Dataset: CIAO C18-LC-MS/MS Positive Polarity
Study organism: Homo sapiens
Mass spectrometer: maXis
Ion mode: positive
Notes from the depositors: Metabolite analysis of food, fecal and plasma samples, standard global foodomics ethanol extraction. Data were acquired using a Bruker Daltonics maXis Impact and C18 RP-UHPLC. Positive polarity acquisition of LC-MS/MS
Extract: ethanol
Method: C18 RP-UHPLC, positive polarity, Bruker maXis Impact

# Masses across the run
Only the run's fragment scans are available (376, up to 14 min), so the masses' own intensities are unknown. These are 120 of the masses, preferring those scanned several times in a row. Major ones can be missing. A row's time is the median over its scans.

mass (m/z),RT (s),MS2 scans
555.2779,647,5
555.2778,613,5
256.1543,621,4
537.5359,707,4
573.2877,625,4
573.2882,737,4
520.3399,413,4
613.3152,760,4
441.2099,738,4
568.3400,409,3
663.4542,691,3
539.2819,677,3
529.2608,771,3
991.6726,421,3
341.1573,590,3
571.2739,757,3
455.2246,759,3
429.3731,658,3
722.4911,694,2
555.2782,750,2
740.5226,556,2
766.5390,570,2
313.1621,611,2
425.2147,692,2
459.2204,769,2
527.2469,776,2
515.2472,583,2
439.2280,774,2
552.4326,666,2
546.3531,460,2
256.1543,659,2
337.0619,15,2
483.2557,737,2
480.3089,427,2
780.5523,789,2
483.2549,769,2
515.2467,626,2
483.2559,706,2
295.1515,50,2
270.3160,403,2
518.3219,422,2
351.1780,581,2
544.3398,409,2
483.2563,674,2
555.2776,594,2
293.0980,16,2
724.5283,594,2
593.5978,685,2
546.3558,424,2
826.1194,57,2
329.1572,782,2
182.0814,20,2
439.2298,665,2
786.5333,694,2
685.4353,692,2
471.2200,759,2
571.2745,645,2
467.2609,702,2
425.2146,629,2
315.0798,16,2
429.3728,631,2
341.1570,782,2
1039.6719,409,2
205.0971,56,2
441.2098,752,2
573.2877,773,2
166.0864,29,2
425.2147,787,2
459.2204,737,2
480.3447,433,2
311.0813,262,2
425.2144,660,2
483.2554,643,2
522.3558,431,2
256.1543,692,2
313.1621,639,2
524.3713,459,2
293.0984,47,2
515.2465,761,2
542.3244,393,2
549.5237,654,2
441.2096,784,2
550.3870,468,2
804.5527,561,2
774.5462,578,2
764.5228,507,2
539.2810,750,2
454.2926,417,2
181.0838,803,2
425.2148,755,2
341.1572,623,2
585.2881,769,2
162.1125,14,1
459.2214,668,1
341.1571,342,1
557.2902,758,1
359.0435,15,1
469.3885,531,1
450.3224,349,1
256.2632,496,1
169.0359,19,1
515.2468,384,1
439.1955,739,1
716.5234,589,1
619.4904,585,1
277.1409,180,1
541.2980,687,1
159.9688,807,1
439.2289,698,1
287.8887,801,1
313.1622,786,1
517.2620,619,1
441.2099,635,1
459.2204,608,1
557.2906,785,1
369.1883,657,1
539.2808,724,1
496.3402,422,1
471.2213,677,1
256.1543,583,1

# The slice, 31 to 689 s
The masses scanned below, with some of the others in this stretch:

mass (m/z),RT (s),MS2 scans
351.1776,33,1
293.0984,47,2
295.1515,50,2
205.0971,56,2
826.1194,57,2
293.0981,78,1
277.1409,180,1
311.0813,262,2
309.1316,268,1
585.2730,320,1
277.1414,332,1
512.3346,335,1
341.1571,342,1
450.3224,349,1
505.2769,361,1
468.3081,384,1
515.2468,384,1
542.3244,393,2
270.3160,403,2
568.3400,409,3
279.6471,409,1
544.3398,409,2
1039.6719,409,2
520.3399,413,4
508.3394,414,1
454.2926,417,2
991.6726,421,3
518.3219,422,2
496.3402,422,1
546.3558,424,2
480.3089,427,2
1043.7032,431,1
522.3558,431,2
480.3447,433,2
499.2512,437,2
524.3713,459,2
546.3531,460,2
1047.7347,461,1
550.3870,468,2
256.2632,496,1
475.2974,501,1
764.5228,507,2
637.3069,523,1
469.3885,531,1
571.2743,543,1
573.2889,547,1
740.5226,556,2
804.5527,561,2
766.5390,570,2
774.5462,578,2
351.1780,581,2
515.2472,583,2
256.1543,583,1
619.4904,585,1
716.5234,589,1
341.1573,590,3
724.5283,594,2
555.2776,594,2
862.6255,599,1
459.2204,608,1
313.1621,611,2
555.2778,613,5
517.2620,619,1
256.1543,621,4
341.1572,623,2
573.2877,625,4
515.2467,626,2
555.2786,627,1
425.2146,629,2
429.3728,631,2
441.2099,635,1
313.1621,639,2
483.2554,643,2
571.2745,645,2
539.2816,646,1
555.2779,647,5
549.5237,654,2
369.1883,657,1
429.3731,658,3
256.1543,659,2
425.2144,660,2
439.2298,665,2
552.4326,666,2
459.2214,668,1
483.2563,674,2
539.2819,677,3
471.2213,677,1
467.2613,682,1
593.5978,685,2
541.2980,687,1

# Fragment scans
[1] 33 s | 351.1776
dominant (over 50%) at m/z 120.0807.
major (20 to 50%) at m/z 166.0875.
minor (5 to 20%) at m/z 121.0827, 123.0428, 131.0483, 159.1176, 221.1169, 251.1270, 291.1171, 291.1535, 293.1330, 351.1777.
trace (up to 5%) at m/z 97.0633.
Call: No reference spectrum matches. No confident formula. Fragments with one fitting formula: 159.1176 C12H15+, 120.0807 C8H10N+.

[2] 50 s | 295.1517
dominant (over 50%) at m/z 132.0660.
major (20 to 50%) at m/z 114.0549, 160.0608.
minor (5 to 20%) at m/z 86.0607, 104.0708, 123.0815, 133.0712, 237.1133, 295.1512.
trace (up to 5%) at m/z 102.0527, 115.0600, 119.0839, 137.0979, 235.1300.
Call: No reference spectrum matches. No confident formula. Fragments with one fitting formula: 160.0608 C6H10NO4+, 132.0660 C5H10NO3+, 114.0549 C5H8NO2+, 104.0708 C4H10NO2+, 86.0607 C4H8NO+.

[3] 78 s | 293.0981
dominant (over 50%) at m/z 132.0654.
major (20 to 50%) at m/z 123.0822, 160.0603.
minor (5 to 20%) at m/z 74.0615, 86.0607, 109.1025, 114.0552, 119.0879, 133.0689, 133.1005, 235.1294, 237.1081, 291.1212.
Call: [M+H]+ of C10H16N2O8, probably EDTA, O=C(O)CN(CCN(CC(=O)O)CC(=O)O)CC(=O)O. Estimated probability 0.76. Class: Carboxylic acids and derivatives.
Possible structures for C10H16N2O8 [M+H]+ (probability):
EDTA, O=C(O)CN(CCN(CC(=O)O)CC(=O)O)CC(=O)O (0.76)
CC(=O)ON(CCN(CC(=O)O)CC(=O)O)CC(=O)O (0.05)
O=CC(O)N(CCN(CC(=O)O)CC(=O)O)CC(=O)O (0.05)
not listed (0.14)
Assigned peaks:
160.0603: C6H10NO4+ from *CCN(CC(=O)O)CC(=O)O
132.0654: C5H10NO3+
114.0552: C5H8NO2+
109.1025: C8H13+
86.0607: C4H8NO+

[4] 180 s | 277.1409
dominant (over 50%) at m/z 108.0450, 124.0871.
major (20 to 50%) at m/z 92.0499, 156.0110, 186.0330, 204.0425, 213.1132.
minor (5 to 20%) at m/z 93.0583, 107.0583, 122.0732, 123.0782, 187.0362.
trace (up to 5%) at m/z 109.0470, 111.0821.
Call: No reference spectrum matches. No confident formula. Fragments with one fitting formula: 124.0871 C6H10N3+, 92.0499 C6H6N+.

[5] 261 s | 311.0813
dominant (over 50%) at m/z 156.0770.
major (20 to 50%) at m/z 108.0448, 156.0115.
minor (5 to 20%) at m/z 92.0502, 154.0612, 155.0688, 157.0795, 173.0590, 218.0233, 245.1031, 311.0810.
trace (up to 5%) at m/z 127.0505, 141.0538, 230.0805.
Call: [M+H]+ of C12H14N4O4S, probably Sulfadimethoxine, COc1cc(NS(=O)(=O)c2ccc(N)cc2)nc(OC)n1. Estimated probability 0.79. Class: Benzene and substituted derivatives.
Possible structures for C12H14N4O4S [M+H]+ (probability):
Sulfadimethoxine, COc1cc(NS(=O)(=O)c2ccc(N)cc2)nc(OC)n1 (0.79)
sulphamoprine, COc1cc(OC)nc(NS(=O)(=O)c2ccc(N)cc2)n1 (0.09)
Sulfadoxine, COc1ncnc(NS(=O)(=O)c2ccc(N)cc2)c1OC (0.05)
not listed (0.07)
Assigned peaks:
311.0810: precursor
245.1031: C12H13N4O2+ (loss of H2O2S)
218.0233: C6H8N3O4S+ from *S(=O)(=O)Nc1cc(OC)nc(OC)n1
156.0770: C6H10N3O2+ from *Nc1cc(OC)nc(OC)n1
156.0115: C6H6NO2S+ from *S(=O)(=O)c1ccc(N)cc1
154.0612: C6H8N3O2+ from *Nc1cc(OC)nc(OC)n1
108.0448: C6H6NO+
92.0502: C6H6N+ from *c1ccc(N)cc1

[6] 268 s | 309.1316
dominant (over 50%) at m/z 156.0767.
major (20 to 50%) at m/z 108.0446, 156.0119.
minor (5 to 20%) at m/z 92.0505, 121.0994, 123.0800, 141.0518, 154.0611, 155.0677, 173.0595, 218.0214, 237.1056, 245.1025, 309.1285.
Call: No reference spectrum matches. No confident formula. Fragments with one fitting formula: 156.0767 C6H10N3O2+, 154.0611 C6H8N3O2+, 108.0446 C6H6NO+.

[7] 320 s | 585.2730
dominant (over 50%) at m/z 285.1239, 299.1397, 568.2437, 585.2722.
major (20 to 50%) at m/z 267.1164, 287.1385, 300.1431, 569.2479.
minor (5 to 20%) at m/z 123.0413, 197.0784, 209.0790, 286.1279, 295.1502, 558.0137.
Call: Best ion formula, uncertain: C33H37N4O6+.

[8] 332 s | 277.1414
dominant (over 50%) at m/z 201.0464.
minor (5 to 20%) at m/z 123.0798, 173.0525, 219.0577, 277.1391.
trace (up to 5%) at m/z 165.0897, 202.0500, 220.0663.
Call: Ion formula C14H22NaO4+; adduct and structure open. Another ion of the same compound would help confirm this. Much of the strong signal is not assigned to this ion.

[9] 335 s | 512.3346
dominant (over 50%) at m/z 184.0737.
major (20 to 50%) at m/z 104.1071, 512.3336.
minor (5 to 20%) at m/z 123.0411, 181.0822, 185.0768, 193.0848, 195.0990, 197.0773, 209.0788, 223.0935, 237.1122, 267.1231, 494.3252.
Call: Best ion formula, uncertain: C24H51NO8P+. Estimated probability 0.55. Class: Glycerophospholipids.
Assigned peaks:
512.3336: precursor
494.3252: C24H49NO7P+ (loss of H2O)
184.0737: C5H15NO4P+
104.1071: C5H14NO+

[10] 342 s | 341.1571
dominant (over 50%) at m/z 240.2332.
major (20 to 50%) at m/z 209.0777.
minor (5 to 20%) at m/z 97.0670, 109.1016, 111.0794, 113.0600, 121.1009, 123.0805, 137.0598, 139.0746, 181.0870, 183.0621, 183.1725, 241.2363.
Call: Best ion formula, uncertain: C15H26NaO7+. The call may need more than this one scan. Much of the strong signal is not assigned to this ion.

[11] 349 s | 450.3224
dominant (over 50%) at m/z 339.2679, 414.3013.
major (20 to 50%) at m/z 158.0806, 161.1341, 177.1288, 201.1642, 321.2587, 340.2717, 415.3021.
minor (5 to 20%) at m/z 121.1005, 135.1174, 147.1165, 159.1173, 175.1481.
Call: [M+H]+ of C26H43NO5, probably Glycoursodeoxycholic acid, CC(CCC(=O)NCC(=O)O)C1CCC2C3C(O)CC4CC(O)CCC4(C)C3CCC12C. Estimated probability 0.82. Class: Steroids and steroid derivatives.
Possible structures for C26H43NO5 [M+H]+ (probability):
Glycoursodeoxycholic acid, CC(CCC(=O)NCC(=O)O)C1CCC2C3C(O)CC4CC(O)CCC4(C)C3CCC12C (0.82)
glycodeoxycholic acid, CC(CCC(=O)NCC(=O)O)C1CCC2C3CCC4CC(O)CCC4(C)C3CC(O)C12C (0.03)
not listed (0.15)
Assigned peaks:
414.3013: C26H40NO3+ (loss of 2 H2O)
321.2587: C24H33+
201.1642: C15H21+
177.1288: C12H17O+
175.1481: C13H19+
159.1173: C12H15+
147.1165: C11H15+
135.1174: C10H15+

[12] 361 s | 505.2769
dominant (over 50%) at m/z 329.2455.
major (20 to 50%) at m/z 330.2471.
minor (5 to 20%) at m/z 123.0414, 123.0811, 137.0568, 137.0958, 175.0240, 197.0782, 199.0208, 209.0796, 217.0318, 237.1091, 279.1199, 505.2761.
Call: Best ion formula, uncertain: C26H42NaO8+. Estimated probability 0.64.
Assigned peaks:
505.2761: precursor
329.2455: C20H34NaO2+
217.0318: C6H10NaO7+
175.0240: C6H7O6+
137.0958: C9H13O+

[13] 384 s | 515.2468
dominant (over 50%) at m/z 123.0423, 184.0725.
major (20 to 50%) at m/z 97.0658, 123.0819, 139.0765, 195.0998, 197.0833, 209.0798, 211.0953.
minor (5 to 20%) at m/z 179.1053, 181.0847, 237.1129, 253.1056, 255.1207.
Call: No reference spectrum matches. No confident formula.

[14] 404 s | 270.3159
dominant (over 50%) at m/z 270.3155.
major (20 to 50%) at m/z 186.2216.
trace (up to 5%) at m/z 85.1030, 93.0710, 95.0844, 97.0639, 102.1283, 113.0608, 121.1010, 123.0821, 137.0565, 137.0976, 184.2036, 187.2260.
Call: Ion formula C18H40N+; adduct and structure open. Estimated probability 0.97. Class: Organonitrogen compounds. A better scan would help confirm this.
Assigned peaks:
270.3155: precursor
186.2216: C12H28N+ (loss of C6H12)
102.1283: C6H16N+

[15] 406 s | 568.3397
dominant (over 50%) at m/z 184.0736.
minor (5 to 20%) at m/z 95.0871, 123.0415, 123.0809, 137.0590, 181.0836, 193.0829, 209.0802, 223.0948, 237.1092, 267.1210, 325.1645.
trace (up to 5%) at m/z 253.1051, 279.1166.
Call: Tentatively the lipid LPC 22:6 (C30H50NO7P, [M+H]+). A better scan would help confirm this. Estimated probability 0.61.
Assigned peaks:
184.0736: C5H15NO4P+

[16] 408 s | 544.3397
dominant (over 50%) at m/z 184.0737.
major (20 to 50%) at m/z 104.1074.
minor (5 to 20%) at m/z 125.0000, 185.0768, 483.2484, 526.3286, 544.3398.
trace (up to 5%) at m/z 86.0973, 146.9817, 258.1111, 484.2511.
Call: Likely the lipid LPC 20:4 (C28H50NO7P, [M+H]+). Estimated probability 0.88.
Assigned peaks:
544.3398: precursor
184.0737: C5H15NO4P+
125.0000: C2H6O4P+
104.1074: C5H14NO+
86.0973: C5H12N+

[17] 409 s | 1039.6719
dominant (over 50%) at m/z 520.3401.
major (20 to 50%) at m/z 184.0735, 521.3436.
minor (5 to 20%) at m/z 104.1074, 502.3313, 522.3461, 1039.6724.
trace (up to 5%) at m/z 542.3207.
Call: Best ion formula, uncertain: C52H101N2O14P2+. Much of the strong signal is not assigned to this ion.

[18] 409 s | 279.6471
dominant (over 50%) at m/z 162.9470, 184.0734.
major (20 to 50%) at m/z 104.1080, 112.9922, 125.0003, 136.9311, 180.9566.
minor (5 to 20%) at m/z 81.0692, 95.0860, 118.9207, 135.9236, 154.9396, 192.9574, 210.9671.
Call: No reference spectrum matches. No confident formula.

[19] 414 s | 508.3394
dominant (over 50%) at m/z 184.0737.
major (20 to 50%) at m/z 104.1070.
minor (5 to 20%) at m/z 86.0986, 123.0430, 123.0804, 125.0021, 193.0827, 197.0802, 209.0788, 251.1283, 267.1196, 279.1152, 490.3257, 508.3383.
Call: Likely the lipid LPC 17:1 (C25H50NO7P, [M+H]+). Estimated probability 0.76.
Assigned peaks:
508.3383: precursor
279.1152: C15H20O3P+
251.1283: C14H19O4+
184.0737: C5H15NO4P+
104.1070: C5H14NO+

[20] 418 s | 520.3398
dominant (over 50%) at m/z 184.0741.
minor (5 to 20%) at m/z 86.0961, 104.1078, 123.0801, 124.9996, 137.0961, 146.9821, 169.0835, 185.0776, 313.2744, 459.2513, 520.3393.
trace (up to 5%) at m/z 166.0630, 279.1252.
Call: Tentatively the lipid LPC 18:2 (C26H50NO7P, [M+H]+). Estimated probability 0.56.
Assigned peaks:
520.3393: precursor
313.2744: C19H37O3+
184.0741: C5H15NO4P+
166.0630: C5H13NO3P+
137.0961: C9H13O+
124.9996: C2H6O4P+
104.1078: C5H14NO+
86.0961: C5H12N+

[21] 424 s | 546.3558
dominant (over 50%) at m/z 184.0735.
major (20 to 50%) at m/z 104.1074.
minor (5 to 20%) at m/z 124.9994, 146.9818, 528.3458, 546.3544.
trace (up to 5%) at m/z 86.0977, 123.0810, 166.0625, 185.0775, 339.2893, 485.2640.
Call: Likely the lipid LPC 20:3 (C28H52NO7P, [M+H]+). Estimated probability 0.72.
Assigned peaks:
546.3544: precursor
528.3458: C28H51NO6P+ (loss of H2O)
184.0735: C5H15NO4P+
124.9994: C2H6O4P+
104.1074: C5H14NO+

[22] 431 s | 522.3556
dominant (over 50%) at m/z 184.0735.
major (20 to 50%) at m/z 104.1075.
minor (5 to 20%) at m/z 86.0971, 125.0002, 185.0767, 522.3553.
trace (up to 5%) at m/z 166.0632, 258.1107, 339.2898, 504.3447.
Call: Level 3: LPC 18:1 | C26H52NO7P | [M+H]+.
Assigned peaks:
522.3553: precursor
184.0735: C5H15NO4P+
125.0002: C2H6O4P+
104.1075: C5H14NO+
86.0971: C5H12N+

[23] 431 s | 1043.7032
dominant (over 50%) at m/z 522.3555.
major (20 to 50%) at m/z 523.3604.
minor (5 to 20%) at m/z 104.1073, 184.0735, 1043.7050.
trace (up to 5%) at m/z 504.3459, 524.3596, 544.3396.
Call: Appears at about the same time as scan 22, and the two masses fit one molecule, C26H52NO7P, as [M+H]+ there and [2M+H]+ here. The ion is then C52H105N2O14P2+.

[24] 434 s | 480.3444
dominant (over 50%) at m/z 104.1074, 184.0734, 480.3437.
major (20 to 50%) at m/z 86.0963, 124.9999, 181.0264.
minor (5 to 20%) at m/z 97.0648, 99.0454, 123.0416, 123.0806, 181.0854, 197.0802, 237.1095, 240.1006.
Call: Likely the lipid LPC O-16:1 (C24H50NO6P, [M+H]+). Estimated probability 0.76.
Assigned peaks:
480.3437: precursor
240.1006: C8H19NO5P+
184.0734: C5H15NO4P+
181.0264: C5H10O5P+
124.9999: C2H6O4P+
104.1074: C5H14NO+
97.0648: C6H9O+
86.0963: C5H12N+

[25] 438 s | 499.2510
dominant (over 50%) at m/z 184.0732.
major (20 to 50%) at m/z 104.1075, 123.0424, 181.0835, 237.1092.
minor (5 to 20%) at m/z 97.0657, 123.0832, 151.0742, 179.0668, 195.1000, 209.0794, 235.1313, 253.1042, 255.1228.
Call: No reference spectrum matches. No confident formula. Fragments with one fitting formula: 104.1075 C5H14NO+.

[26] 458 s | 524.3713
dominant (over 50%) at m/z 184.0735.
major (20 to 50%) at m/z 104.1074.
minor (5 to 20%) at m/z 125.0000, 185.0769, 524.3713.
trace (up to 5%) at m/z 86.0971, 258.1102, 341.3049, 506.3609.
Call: [M+H]+ of LPC 18:0, C26H54NO7P (rule-based lipid annotation).
Assigned peaks:
524.3713: precursor
506.3609: C26H53NO6P+ (loss of H2O)
184.0735: C5H15NO4P+
125.0000: C2H6O4P+
104.1074: C5H14NO+
86.0971: C5H12N+

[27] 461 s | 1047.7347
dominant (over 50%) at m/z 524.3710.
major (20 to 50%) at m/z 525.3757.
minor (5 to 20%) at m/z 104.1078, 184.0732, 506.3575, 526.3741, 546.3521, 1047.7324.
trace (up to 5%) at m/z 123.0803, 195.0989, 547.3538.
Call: Comes out with scan 26, and together they fit one molecule, C26H54NO7P, as [M+H]+ there and [2M+H]+ here. The ion is then C52H109N2O14P2+.

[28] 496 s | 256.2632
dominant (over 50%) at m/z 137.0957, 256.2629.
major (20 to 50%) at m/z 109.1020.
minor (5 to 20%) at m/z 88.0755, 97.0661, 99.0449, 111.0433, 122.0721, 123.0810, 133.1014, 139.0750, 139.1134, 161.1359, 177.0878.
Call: Best ion formula, uncertain: C16H34NO+. A better scan would help confirm this.

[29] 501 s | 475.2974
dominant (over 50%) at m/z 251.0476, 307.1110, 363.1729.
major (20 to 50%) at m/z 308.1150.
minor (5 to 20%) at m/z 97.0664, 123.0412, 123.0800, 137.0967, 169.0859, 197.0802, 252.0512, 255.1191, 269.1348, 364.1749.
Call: [M+H]+ of C28H43O4P; best candidate, uncertain: bis(2,4-ditert-butylphenyl) hydrogen phosphate, CC(C)(C)c1ccc(OP(=O)(O)Oc2ccc(C(C)(C)C)cc2C(C)(C)C)c(C(C)(C)C)c1. Estimated probability 0.67. Class: Organic phosphoric acids and derivatives.
Possible structures for C28H43O4P [M+H]+ (probability):
bis(2,4-ditert-butylphenyl) hydrogen phosphate, CC(C)(C)c1ccc(OP(=O)(O)Oc2ccc(C(C)(C)C)cc2C(C)(C)C)c(C(C)(C)C)c1 (0.67)
not listed (0.33)
Assigned peaks:
363.1729: C20H28O4P+
307.1110: C16H20O4P+
251.0476: C12H12O4P+
137.0967: C9H13O+

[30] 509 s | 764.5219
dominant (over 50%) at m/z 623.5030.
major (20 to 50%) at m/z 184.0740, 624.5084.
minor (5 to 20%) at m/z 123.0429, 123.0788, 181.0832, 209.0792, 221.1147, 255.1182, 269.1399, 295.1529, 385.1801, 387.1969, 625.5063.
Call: Best ion formula, uncertain: C43H75NO8P+.

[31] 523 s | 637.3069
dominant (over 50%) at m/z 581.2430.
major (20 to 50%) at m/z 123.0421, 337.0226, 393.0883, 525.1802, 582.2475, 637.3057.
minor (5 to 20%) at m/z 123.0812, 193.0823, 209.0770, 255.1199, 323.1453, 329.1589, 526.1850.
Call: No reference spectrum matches. No confident formula.

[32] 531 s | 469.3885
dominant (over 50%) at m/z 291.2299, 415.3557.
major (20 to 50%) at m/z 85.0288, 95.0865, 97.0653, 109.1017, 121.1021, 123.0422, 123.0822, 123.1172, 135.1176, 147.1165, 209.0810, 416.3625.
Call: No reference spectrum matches. No confident formula. Fragments with one fitting formula: 135.1176 C10H15+, 123.1172 C9H15+, 109.1017 C8H13+, 97.0653 C6H9O+, 85.0288 C4H5O2+.

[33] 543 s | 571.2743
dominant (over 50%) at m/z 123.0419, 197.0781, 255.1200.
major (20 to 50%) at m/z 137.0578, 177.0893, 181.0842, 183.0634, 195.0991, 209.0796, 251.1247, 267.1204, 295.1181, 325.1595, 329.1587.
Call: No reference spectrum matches. No confident formula.

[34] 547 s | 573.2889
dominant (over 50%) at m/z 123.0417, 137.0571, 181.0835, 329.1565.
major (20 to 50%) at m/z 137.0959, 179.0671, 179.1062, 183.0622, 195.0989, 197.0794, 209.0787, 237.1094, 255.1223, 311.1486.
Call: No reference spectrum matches. No confident formula.

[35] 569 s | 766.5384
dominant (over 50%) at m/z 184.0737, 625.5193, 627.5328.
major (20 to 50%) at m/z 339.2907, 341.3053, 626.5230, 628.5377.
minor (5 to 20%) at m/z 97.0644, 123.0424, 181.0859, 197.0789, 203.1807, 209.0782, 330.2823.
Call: Ion formula C43H77NO8P+; adduct and structure open.

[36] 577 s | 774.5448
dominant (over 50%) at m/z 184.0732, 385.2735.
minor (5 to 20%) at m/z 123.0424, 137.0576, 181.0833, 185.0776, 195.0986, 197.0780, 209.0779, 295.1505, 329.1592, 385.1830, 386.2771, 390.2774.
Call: Best ion formula, uncertain: C45H77NO7P+. Estimated probability 0.88. Class: Glycerophospholipids. A better scan would help confirm this.
Assigned peaks:
390.2774: C20H41NO4P+
385.2735: C18H42O6P+
184.0732: C5H15NO4P+

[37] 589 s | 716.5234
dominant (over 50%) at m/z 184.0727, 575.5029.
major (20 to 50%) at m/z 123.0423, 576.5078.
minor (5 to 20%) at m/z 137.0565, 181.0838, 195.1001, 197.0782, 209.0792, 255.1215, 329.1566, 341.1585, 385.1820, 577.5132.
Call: Ion formula C39H75NO8P+; adduct and structure open.

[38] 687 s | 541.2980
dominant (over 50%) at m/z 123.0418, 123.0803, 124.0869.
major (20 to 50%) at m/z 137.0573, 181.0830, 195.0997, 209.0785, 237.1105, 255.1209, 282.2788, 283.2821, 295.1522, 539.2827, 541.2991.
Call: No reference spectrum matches. No confident formula. Fragments with one fitting formula: 124.0869 C6H10N3+.

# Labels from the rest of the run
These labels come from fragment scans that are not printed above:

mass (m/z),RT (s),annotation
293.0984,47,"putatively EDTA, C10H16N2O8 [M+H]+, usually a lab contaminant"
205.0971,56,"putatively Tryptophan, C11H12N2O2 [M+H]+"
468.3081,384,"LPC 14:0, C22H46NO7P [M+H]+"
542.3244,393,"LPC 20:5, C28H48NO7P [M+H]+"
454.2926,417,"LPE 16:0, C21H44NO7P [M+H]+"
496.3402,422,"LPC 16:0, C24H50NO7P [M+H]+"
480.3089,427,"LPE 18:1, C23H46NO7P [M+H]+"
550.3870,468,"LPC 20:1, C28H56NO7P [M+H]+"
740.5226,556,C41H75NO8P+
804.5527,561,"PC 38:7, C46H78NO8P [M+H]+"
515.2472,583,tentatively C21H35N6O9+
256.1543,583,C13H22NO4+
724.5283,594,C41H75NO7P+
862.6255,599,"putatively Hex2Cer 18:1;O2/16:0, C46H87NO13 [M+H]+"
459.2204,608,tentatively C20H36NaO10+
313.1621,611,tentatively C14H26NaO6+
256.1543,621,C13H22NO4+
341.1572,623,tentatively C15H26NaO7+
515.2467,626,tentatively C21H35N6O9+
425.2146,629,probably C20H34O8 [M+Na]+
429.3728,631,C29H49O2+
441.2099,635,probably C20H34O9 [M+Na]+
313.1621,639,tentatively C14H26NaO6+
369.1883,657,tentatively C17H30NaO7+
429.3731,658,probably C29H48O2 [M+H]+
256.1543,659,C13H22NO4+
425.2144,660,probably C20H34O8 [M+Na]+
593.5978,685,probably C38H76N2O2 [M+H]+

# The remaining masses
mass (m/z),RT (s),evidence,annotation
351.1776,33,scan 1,not assigned
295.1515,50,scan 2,not assigned
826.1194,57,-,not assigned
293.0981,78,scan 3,"likely EDTA, C10H16N2O8 [M+H]+, usually a lab contaminant"
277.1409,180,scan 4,not assigned
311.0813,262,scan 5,"likely Sulfadimethoxine, C12H14N4O4S [M+H]+, often an added standard"
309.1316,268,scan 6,not assigned
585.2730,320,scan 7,tentatively C33H37N4O6+
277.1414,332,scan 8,probably C14H22NaO4+ (the spectrum may be mixed)
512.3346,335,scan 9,tentatively C24H51NO8P+
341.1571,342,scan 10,tentatively C15H26NaO7+ (the spectrum may be mixed)
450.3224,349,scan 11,"likely Glycoursodeoxycholic acid, C26H43NO5 [M+H]+"
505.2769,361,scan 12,tentatively C26H42NaO8+
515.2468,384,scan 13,not assigned
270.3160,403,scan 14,probably C18H40N+
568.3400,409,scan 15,"tentatively LPC 22:6, C30H50NO7P [M+H]+"
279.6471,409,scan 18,not assigned
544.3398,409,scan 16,"likely LPC 20:4, C28H50NO7P [M+H]+"
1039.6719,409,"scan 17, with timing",probably [2M+H]+ of the molecule that gives 520.3399 (tentatively LPC 18:2)
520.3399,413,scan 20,"tentatively LPC 18:2, C26H50NO7P [M+H]+"
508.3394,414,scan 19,"likely LPC 17:1, C25H50NO7P [M+H]+"
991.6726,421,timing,probably [2M+H]+ of the molecule that gives 496.3402 (LPC 16:0)
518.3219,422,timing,probably [M+Na]+ of the molecule that gives 496.3402 (LPC 16:0)
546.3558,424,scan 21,"likely LPC 20:3, C28H52NO7P [M+H]+"
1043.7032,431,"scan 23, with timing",probably [2M+H]+ of the molecule that gives 522.3558 (LPC 18:1)
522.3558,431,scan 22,"LPC 18:1, C26H52NO7P [M+H]+"
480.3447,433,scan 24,"likely LPC O-16:1, C24H50NO6P [M+H]+"
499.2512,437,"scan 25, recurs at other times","not assigned (perhaps background, or a peak's tail)"
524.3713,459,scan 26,"LPC 18:0, C26H54NO7P [M+H]+"
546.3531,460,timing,probably [M+Na]+ of the molecule that gives 524.3713 (LPC 18:0)
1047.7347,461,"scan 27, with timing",probably [2M+H]+ of the molecule that gives 524.3713 (LPC 18:0)
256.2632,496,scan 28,tentatively C16H34NO+
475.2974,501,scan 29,"tentatively bis(2,4-ditert-butylphenyl) hydrogen phosphate, C28H43O4P [M+H]+, usually a lab contaminant"
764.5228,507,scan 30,tentatively C43H75NO8P+
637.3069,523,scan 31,not assigned
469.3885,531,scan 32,not assigned
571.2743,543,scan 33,not assigned
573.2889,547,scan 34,not assigned
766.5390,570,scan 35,probably C43H77NO8P+
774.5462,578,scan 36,tentatively C45H77NO7P+
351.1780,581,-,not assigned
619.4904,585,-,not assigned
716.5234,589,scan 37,probably C39H75NO8P+
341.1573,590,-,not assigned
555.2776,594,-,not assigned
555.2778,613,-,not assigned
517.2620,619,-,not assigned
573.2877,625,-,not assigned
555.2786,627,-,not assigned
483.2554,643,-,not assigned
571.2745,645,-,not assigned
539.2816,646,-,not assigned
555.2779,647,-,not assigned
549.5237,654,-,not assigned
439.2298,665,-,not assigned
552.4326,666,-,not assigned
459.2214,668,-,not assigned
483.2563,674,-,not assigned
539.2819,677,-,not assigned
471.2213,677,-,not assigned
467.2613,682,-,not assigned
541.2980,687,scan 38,not assigned

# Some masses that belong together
- At 413 s, 2 masses probably come from one molecule, tentatively LPC 18:2 (C26H50NO7P): 520.3399 [M+H]+ and 1039.6719 [2M+H]+.
- At 422 s, 3 masses probably come from one molecule, LPC 16:0 (C24H50NO7P): 496.3402 [M+H]+, 518.3219 [M+Na]+ and 991.6726 [2M+H]+.
- At 431 s, 2 masses probably come from one molecule, LPC 18:1 (C26H52NO7P): 522.3558 [M+H]+ and 1043.7032 [2M+H]+.
- At 459 s, 3 masses probably come from one molecule, LPC 18:0 (C26H54NO7P): 524.3713 [M+H]+, 546.3531 [M+Na]+ and 1047.7347 [2M+H]+.